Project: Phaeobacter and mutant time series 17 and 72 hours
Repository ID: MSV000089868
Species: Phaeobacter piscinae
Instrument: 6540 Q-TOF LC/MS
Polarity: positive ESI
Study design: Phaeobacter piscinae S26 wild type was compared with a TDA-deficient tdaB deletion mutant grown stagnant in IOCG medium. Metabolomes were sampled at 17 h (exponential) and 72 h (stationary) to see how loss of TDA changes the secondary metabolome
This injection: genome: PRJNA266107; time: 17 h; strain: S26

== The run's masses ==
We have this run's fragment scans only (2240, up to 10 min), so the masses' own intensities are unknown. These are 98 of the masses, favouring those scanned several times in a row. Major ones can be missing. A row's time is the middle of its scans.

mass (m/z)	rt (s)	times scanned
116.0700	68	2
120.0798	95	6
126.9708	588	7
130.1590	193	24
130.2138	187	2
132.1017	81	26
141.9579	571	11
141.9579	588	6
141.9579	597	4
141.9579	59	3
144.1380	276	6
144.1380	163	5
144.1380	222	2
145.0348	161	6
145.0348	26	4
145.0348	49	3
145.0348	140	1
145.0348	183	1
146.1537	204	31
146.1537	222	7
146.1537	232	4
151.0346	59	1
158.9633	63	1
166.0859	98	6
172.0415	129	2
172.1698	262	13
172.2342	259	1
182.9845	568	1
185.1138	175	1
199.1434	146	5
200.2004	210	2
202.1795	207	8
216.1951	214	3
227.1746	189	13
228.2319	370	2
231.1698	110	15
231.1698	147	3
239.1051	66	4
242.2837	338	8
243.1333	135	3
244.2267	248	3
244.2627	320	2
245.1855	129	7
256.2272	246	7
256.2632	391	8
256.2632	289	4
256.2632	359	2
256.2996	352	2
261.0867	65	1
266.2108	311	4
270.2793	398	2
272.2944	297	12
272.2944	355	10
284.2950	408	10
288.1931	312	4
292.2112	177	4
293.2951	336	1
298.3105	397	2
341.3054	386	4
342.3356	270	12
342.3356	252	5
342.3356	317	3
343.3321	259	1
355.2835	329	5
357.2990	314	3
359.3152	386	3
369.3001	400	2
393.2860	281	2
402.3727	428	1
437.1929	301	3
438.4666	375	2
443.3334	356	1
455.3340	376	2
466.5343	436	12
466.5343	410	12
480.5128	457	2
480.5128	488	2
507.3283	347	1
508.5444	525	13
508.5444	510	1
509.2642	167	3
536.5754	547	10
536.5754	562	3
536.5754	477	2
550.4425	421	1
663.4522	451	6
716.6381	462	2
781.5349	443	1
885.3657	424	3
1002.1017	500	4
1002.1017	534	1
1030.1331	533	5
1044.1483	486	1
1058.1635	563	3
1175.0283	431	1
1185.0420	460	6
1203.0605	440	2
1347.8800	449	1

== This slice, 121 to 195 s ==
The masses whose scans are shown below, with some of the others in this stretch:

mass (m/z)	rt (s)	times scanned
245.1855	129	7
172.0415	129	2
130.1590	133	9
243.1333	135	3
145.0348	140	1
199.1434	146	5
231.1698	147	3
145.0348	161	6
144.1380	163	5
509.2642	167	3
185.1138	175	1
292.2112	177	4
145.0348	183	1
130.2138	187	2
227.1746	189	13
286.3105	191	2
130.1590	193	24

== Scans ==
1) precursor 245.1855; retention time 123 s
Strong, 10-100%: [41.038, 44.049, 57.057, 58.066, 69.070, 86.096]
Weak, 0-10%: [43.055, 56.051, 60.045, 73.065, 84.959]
Likely formula C12H24N2O3 ([M+H]+, ion C12H25N2O3+). Estimated probability 0.99.
Peak formulas, by exact mass: 41.038: C3H5+; 43.055: C3H7+; 44.049: C2H6N+; 58.066: C3H8N+; 60.045: C2H6NO+; 69.070: C5H9+; 73.065: C4H9O+; 86.096: C5H12N+

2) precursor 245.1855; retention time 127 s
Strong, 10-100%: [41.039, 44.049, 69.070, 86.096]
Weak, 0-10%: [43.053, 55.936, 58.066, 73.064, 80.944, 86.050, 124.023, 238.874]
Likely formula C12H24N2O3 ([M+H]+, ion C12H25N2O3+). Estimated probability 0.99.
Peak formulas, by exact mass: 41.039: C3H5+; 43.053: C3H7+; 44.049: C2H6N+; 69.070: C5H9+; 86.096: C5H12N+

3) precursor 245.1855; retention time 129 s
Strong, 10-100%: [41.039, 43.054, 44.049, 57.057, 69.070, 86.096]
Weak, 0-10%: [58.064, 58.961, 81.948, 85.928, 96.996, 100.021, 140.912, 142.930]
Likely formula C12H24N2O3 ([M+H]+, ion C12H25N2O3+). Estimated probability 0.99. Likely class: Carboxylic acids and derivatives.
Peak formulas, by exact mass: 41.039: C3H5+; 43.054: C3H7+; 44.049: C2H6N+; 69.070: C5H9+; 86.096: C5H12N+

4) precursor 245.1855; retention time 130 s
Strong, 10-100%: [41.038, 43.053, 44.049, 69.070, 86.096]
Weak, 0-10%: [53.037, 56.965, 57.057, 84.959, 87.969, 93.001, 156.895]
Likely formula C12H24N2O3 ([M+H]+, ion C12H25N2O3+). Estimated probability 0.98.
Peak formulas, by exact mass: 41.038: C3H5+; 43.053: C3H7+; 44.049: C2H6N+; 69.070: C5H9+; 86.096: C5H12N+

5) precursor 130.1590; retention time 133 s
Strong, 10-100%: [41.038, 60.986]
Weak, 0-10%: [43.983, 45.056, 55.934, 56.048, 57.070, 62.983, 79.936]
The ion is C8H20N+. Estimated probability 0.98.
Peak formulas, by exact mass: 41.038: C3H5+; 57.070: C4H9+ (C4H11N lost)

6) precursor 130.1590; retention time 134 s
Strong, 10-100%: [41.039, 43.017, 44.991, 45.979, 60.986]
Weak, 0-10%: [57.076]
The ion is C8H20N+. Estimated probability 0.99.
Peak formulas, by exact mass: 41.039: C3H5+

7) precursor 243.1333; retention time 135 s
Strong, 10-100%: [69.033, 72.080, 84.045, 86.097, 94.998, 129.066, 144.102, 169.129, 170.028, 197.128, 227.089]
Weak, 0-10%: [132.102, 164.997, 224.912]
Likely formula C11H18N2O4 ([M+H]+, ion C11H19N2O4+). Estimated probability 0.94.
Peak formulas, by exact mass: 69.033: C4H5O+; 72.080: C4H10N+; 84.045: C4H6NO+; 86.097: C5H12N+; 129.066: C5H9N2O2+; 132.102: C6H14NO2+; 144.102: C7H14NO2+ (C4H5NO2 lost); 197.128: C10H17N2O2+ (CH2O2 lost)
Chance of each structure for C11H18N2O4 [M+H]+: Pyroglutamylleucine, CC(C)CC(NC(=O)C1CCC(=O)N1)C(=O)O: 0.11; PyroglutamylIsoleucine, CCC(C)C(NC(=O)C1CCC(=O)N1)C(=O)O: 0.04; CC=C(NC=O)C(=O)NC(CC(C)C)C(=O)O (in silico): 0.03; something else: 0.82

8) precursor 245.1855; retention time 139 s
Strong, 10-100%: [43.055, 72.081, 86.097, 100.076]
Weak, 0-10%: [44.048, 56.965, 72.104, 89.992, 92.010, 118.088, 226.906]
Likely formula C12H24N2O3 ([M+H]+, ion C12H25N2O3+). Estimated probability 0.98. Likely class: Carboxylic acids and derivatives.
Peak formulas, by exact mass: 43.055: C3H7+; 72.081: C4H10N+; 86.097: C5H12N+; 100.076: C5H10NO+
Chance of each structure for C12H24N2O3 [M+H]+: Leucylleucine, CC(C)CC(N)C(=O)NC(CC(C)C)C(=O)O: 0.14; CC(C)CC(N)CC(=O)NC(C(=O)O)C(C)C (in silico): 0.07; something else: 0.79

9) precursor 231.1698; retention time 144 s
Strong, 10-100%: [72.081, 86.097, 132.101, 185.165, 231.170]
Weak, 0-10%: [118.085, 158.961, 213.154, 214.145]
Tentatively ValylIsoleucine, CCC(C)C(NC(=O)C(N)C(C)C)C(=O)O or a related isomer (C11H22N2O3, [M+H]+). Estimated probability 0.55. Likely class: Carboxylic acids and derivatives.
Peak formulas, by exact mass: 72.081: C4H10N+; 86.097: C5H12N+; 132.101: C6H14NO2+ (C5H9NO lost); 185.165: C10H21N2O+ (CH2O2 lost); 231.170: precursor

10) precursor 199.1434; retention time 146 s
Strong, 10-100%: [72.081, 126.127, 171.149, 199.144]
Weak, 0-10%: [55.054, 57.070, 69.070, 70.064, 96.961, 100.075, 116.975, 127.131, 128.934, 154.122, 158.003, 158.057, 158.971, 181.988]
The ion is C10H19N2O2+. Estimated probability 1.00. Likely class: Carboxylic acids and derivatives.
Peak formulas, by exact mass: 55.054: C4H7+; 57.070: C4H9+; 72.081: C4H10N+; 100.075: C5H10NO+ (C5H9NO lost); 126.127: C8H16N+ (C2H3NO2 lost); 154.122: C9H16NO+ (CH3NO lost); 171.149: C9H19N2O+ (CO lost); 199.144: precursor

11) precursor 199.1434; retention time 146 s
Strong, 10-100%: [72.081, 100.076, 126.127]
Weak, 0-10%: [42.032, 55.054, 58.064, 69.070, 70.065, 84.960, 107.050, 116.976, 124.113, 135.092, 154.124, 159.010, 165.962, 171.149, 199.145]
The ion is C10H19N2O2+. Estimated probability 1.00.
Peak formulas, by exact mass: 55.054: C4H7+; 69.070: C5H9+; 70.065: C4H8N+; 72.081: C4H10N+; 100.076: C5H10NO+ (C5H9NO lost); 126.127: C8H16N+ (C2H3NO2 lost); 199.145: precursor

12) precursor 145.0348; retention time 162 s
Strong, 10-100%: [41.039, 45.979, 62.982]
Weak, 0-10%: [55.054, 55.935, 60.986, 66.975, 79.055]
Likely inorganic or metal-containing ion. Estimated probability 0.80.

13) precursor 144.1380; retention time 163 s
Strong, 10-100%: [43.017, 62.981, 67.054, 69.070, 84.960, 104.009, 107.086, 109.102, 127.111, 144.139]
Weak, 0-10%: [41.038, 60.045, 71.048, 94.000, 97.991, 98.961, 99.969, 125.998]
The ion is C8H18NO+. Estimated probability 1.00.
Peak formulas, by exact mass: 41.038: C3H5+; 43.017: C2H3O+; 60.045: C2H6NO+ (C6H12 lost); 67.054: C5H7+; 69.070: C5H9+ (C3H9NO lost); 71.048: C4H7O+ (C4H11N lost); 109.102: C8H13+ (H2O + NH3 lost); 127.111: C8H15O+ (NH3 lost); 144.139: precursor

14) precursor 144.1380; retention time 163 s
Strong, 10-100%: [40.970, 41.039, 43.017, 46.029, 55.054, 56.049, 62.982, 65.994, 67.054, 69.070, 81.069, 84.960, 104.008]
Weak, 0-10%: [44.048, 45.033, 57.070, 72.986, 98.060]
Likely formula C8H17NO ([M+H]+, ion C8H18NO+). Estimated probability 0.92.
Peak formulas, by exact mass: 41.039: C3H5+; 43.017: C2H3O+; 45.033: C2H5O+ (C6H13N lost); 46.029: CH4NO+ (C7H14 lost); 55.054: C4H7+ (C4H11NO lost); 56.049: C3H6N+ (C5H12O lost); 57.070: C4H9+ (C4H9NO lost); 67.054: C5H7+; 69.070: C5H9+ (C3H9NO lost); 81.069: C6H9+
Chance of each structure for C8H17NO [M+H]+: 8-aminooctanal, NCCCCCCCC=O: 0.04; 2-aminooct-4-en-1-ol, CCCC=CCC(N)CO: 0.03; Pseudoconhydrine, CCCC1CCC(O)CN1: 0.03; something else: 0.90

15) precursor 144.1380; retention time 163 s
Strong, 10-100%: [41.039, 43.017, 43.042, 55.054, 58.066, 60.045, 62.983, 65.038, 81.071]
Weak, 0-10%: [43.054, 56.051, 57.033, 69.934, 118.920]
Likely formula C8H17NO ([M+H]+, ion C8H18NO+). Estimated probability 0.81.
Peak formulas, by exact mass: 41.039: C3H5+; 43.017: C2H3O+; 43.054: C3H7+; 55.054: C4H7+ (C4H11NO lost); 57.033: C3H5O+ (C5H13N lost); 58.066: C3H8N+ (C5H10O lost); 60.045: C2H6NO+ (C6H12 lost); 65.038: C5H5+

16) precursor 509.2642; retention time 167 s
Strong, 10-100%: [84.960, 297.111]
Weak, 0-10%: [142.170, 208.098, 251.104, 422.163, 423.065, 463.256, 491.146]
Ion formula probably C29H37N2O6+. A better scan would help confirm this. Estimated probability 0.67.
Peak formulas, by exact mass: 251.104: C12H15N2O4+; 297.111: C18H17O4+; 463.256: C28H35N2O4+ (CH2O2 lost)

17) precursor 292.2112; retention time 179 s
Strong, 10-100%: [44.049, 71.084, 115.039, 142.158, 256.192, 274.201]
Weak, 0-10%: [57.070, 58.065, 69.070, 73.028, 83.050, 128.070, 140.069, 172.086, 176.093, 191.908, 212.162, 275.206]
Likely formula C14H29NO5 ([M+H]+, ion C14H30NO5+). Estimated probability 0.97.
Peak formulas, by exact mass: 44.049: C2H6N+; 58.065: C3H8N+; 69.070: C5H9+; 73.028: C3H5O2+; 115.039: C5H7O3+; 142.158: C9H20N+; 274.201: C14H28NO4+ (H2O lost)

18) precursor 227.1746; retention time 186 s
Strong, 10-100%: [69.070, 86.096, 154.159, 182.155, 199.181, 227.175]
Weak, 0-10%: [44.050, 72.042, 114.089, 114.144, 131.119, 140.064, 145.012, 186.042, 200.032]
The ion is C12H23N2O2+. Estimated probability 1.00. Likely class: Carboxylic acids and derivatives.
Peak formulas, by exact mass: 69.070: C5H9+; 86.096: C5H12N+; 154.159: C10H20N+ (C2H3NO2 lost); 182.155: C11H20NO+ (CH3NO lost); 199.181: C11H23N2O+ (CO lost); 227.175: precursor

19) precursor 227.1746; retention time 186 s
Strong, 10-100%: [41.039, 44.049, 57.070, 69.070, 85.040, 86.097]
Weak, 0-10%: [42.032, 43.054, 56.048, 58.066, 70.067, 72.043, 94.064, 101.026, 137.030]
Likely formula C12H22N2O2 ([M+H]+, ion C12H23N2O2+). Estimated probability 0.98. Likely class: Carboxylic acids and derivatives.
Peak formulas, by exact mass: 41.039: C3H5+; 43.054: C3H7+; 44.049: C2H6N+; 57.070: C4H9+; 58.066: C3H8N+; 69.070: C5H9+; 85.040: C3H5N2O+; 86.097: C5H12N+
Chance of each structure for C12H22N2O2 [M+H]+: Cyclo(L-leucyl-leucyl), CC(C)CC1NC(=O)C(CC(C)C)NC1=O: 0.15; Cyclo-(Leu-Ile), CCC(C)C1N=C(O)C(CC(C)C)N=C1O: 0.10; something else: 0.75

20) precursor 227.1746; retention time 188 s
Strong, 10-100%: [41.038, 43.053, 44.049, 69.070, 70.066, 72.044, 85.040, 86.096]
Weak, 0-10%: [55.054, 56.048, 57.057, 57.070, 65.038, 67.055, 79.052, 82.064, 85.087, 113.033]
Likely formula C12H22N2O2 ([M+H]+, ion C12H23N2O2+). Estimated probability 0.98.
Peak formulas, by exact mass: 41.038: C3H5+; 43.053: C3H7+; 44.049: C2H6N+; 55.054: C4H7+; 56.048: C3H6N+; 57.070: C4H9+; 65.038: C5H5+; 67.055: C5H7+; 69.070: C5H9+; 70.066: C4H8N+; 72.044: C3H6NO+; 82.064: C5H8N+; 85.040: C3H5N2O+; 86.096: C5H12N+
Chance of each structure for C12H22N2O2 [M+H]+: Cyclo(L-leucyl-leucyl), CC(C)CC1NC(=O)C(CC(C)C)NC1=O: 0.15; Cyclo-(Leu-Ile), CCC(C)C1N=C(O)C(CC(C)C)N=C1O: 0.10; something else: 0.75

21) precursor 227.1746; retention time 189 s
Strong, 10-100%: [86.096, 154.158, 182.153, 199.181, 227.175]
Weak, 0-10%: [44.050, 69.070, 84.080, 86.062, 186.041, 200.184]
Likely formula C12H22N2O2 ([M+H]+, ion C12H23N2O2+). Estimated probability 0.96.
Peak formulas, by exact mass: 86.096: C5H12N+; 154.158: C10H20N+ (C2H3NO2 lost); 182.153: C11H20NO+ (CH3NO lost); 199.181: C11H23N2O+ (CO lost); 227.175: precursor
Chance of each structure for C12H22N2O2 [M+H]+: Cyclo(L-leucyl-leucyl), CC(C)CC1NC(=O)C(CC(C)C)NC1=O: 0.51; Cyclo-(Leu-Ile), CCC(C)C1N=C(O)C(CC(C)C)N=C1O: 0.04; something else: 0.45

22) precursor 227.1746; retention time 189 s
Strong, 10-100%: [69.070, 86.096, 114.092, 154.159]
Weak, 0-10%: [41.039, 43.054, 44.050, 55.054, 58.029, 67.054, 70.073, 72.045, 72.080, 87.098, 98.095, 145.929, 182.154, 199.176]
The ion is C12H23N2O2+. Estimated probability 1.00.
Peak formulas, by exact mass: 44.050: C2H6N+; 69.070: C5H9+; 72.045: C3H6NO+; 86.096: C5H12N+; 114.092: C6H12NO+; 154.159: C10H20N+ (C2H3NO2 lost); 182.154: C11H20NO+ (CH3NO lost)

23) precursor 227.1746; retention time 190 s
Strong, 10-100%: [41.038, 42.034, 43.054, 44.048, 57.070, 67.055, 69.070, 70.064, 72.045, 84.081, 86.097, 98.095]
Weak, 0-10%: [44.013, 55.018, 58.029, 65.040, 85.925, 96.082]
Likely formula C12H22N2O2 ([M+H]+, ion C12H23N2O2+). Estimated probability 0.98. Likely class: Carboxylic acids and derivatives.
Peak formulas, by exact mass: 41.038: C3H5+; 42.034: C2H4N+; 43.054: C3H7+; 44.013: CH2NO+; 44.048: C2H6N+; 55.018: C3H3O+; 57.070: C4H9+; 58.029: C2H4NO+; 67.055: C5H7+; 69.070: C5H9+; 70.064: C4H8N+; 72.045: C3H6NO+; 84.081: C5H10N+; 86.097: C5H12N+
Chance of each structure for C12H22N2O2 [M+H]+: Cyclo(L-leucyl-leucyl), CC(C)CC1NC(=O)C(CC(C)C)NC1=O: 0.15; Cyclo-(Leu-Ile), CCC(C)C1N=C(O)C(CC(C)C)N=C1O: 0.10; something else: 0.75

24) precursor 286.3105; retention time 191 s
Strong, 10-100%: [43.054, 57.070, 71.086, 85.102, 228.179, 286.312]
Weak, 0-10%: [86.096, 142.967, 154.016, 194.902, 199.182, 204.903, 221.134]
The ion is C18H40NO+. Estimated probability 0.93.
Peak formulas, by exact mass: 43.054: C3H7+; 57.070: C4H9+; 71.086: C5H11+; 85.102: C6H13+; 86.096: C5H12N+; 286.312: precursor

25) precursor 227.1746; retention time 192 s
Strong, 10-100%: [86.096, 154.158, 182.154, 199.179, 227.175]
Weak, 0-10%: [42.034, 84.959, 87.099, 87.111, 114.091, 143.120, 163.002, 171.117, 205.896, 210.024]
Likely formula C12H22N2O2 ([M+H]+, ion C12H23N2O2+). Estimated probability 0.97.
Peak formulas, by exact mass: 42.034: C2H4N+; 86.096: C5H12N+; 114.091: C6H12NO+; 154.158: C10H20N+ (C2H3NO2 lost); 182.154: C11H20NO+ (CH3NO lost); 199.179: C11H23N2O+ (CO lost); 227.175: precursor
Chance of each structure for C12H22N2O2 [M+H]+: Cyclo(L-leucyl-leucyl), CC(C)CC1NC(=O)C(CC(C)C)NC1=O: 0.51; Cyclo-(Leu-Ile), CCC(C)C1N=C(O)C(CC(C)C)N=C1O: 0.04; something else: 0.45

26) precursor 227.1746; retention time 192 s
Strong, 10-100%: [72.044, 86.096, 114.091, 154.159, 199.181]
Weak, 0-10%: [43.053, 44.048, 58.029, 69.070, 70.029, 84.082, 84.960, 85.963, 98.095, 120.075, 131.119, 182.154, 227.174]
The ion is C12H23N2O2+. Estimated probability 1.00. Likely class: Carboxylic acids and derivatives.
Peak formulas, by exact mass: 69.070: C5H9+; 72.044: C3H6NO+; 86.096: C5H12N+; 114.091: C6H12NO+; 154.159: C10H20N+ (C2H3NO2 lost); 182.154: C11H20NO+ (CH3NO lost); 199.181: C11H23N2O+ (CO lost); 227.174: precursor

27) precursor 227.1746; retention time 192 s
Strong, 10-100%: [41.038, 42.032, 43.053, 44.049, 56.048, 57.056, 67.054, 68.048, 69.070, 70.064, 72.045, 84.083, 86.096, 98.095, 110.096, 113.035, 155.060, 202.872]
Likely formula C12H22N2O2 ([M+H]+, ion C12H23N2O2+). Estimated probability 0.96. Likely class: Carboxylic acids and derivatives.
Peak formulas, by exact mass: 41.038: C3H5+; 43.053: C3H7+; 44.049: C2H6N+; 67.054: C5H7+; 69.070: C5H9+; 70.064: C4H8N+; 72.045: C3H6NO+; 86.096: C5H12N+; 98.095: C6H12N+; 110.096: C7H12N+; 113.035: C4H5N2O2+
Chance of each structure for C12H22N2O2 [M+H]+: Cyclo(L-leucyl-leucyl), CC(C)CC1NC(=O)C(CC(C)C)NC1=O: 0.15; Cyclo-(Leu-Ile), CCC(C)C1N=C(O)C(CC(C)C)N=C1O: 0.10; something else: 0.75

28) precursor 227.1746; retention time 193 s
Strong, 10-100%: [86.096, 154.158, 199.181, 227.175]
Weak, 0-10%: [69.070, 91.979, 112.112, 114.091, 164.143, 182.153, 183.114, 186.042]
Likely formula C12H22N2O2 ([M+H]+, ion C12H23N2O2+). Estimated probability 0.97. Likely class: Carboxylic acids and derivatives.
Peak formulas, by exact mass: 69.070: C5H9+; 86.096: C5H12N+; 112.112: C7H14N+; 114.091: C6H12NO+; 154.158: C10H20N+ (C2H3NO2 lost); 164.143: C11H18N+ (CH5NO2 lost); 182.153: C11H20NO+ (CH3NO lost); 183.114: C9H15N2O2+ (C3H8 lost); 199.181: C11H23N2O+ (CO lost); 227.175: precursor
Chance of each structure for C12H22N2O2 [M+H]+: Cyclo(L-leucyl-leucyl), CC(C)CC1NC(=O)C(CC(C)C)NC1=O: 0.51; Cyclo-(Leu-Ile), CCC(C)C1N=C(O)C(CC(C)C)N=C1O: 0.04; something else: 0.45

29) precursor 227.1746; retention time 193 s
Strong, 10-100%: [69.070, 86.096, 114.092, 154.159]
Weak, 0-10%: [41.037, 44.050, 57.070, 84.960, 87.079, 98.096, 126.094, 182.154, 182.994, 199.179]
The ion is C12H23N2O2+. Estimated probability 1.00.
Peak formulas, by exact mass: 69.070: C5H9+; 86.096: C5H12N+; 98.096: C6H12N+; 114.092: C6H12NO+; 154.159: C10H20N+ (C2H3NO2 lost); 182.154: C11H20NO+ (CH3NO lost)

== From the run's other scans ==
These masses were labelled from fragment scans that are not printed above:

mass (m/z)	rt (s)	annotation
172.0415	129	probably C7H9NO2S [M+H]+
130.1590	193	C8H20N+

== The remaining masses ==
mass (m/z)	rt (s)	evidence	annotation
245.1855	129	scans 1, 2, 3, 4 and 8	probably C12H24N2O3 [M+H]+
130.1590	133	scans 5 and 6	C8H20N+
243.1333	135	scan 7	probably C11H18N2O4 [M+H]+
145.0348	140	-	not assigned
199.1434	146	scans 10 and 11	C10H19N2O2+
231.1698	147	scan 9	tentatively ValylIsoleucine or an isomer, C11H22N2O3 [M+H]+
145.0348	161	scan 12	probably an inorganic or metal-containing ion
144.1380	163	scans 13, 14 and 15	probably C8H17NO [M+H]+
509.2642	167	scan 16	tentatively C29H37N2O6+
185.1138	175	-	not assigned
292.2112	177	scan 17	probably C14H29NO5 [M+H]+
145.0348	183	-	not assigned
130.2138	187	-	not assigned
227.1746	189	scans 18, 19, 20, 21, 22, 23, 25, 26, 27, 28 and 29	probably C12H22N2O2 [M+H]+
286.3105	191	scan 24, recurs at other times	C18H40NO+ (perhaps background, or a peak's tail)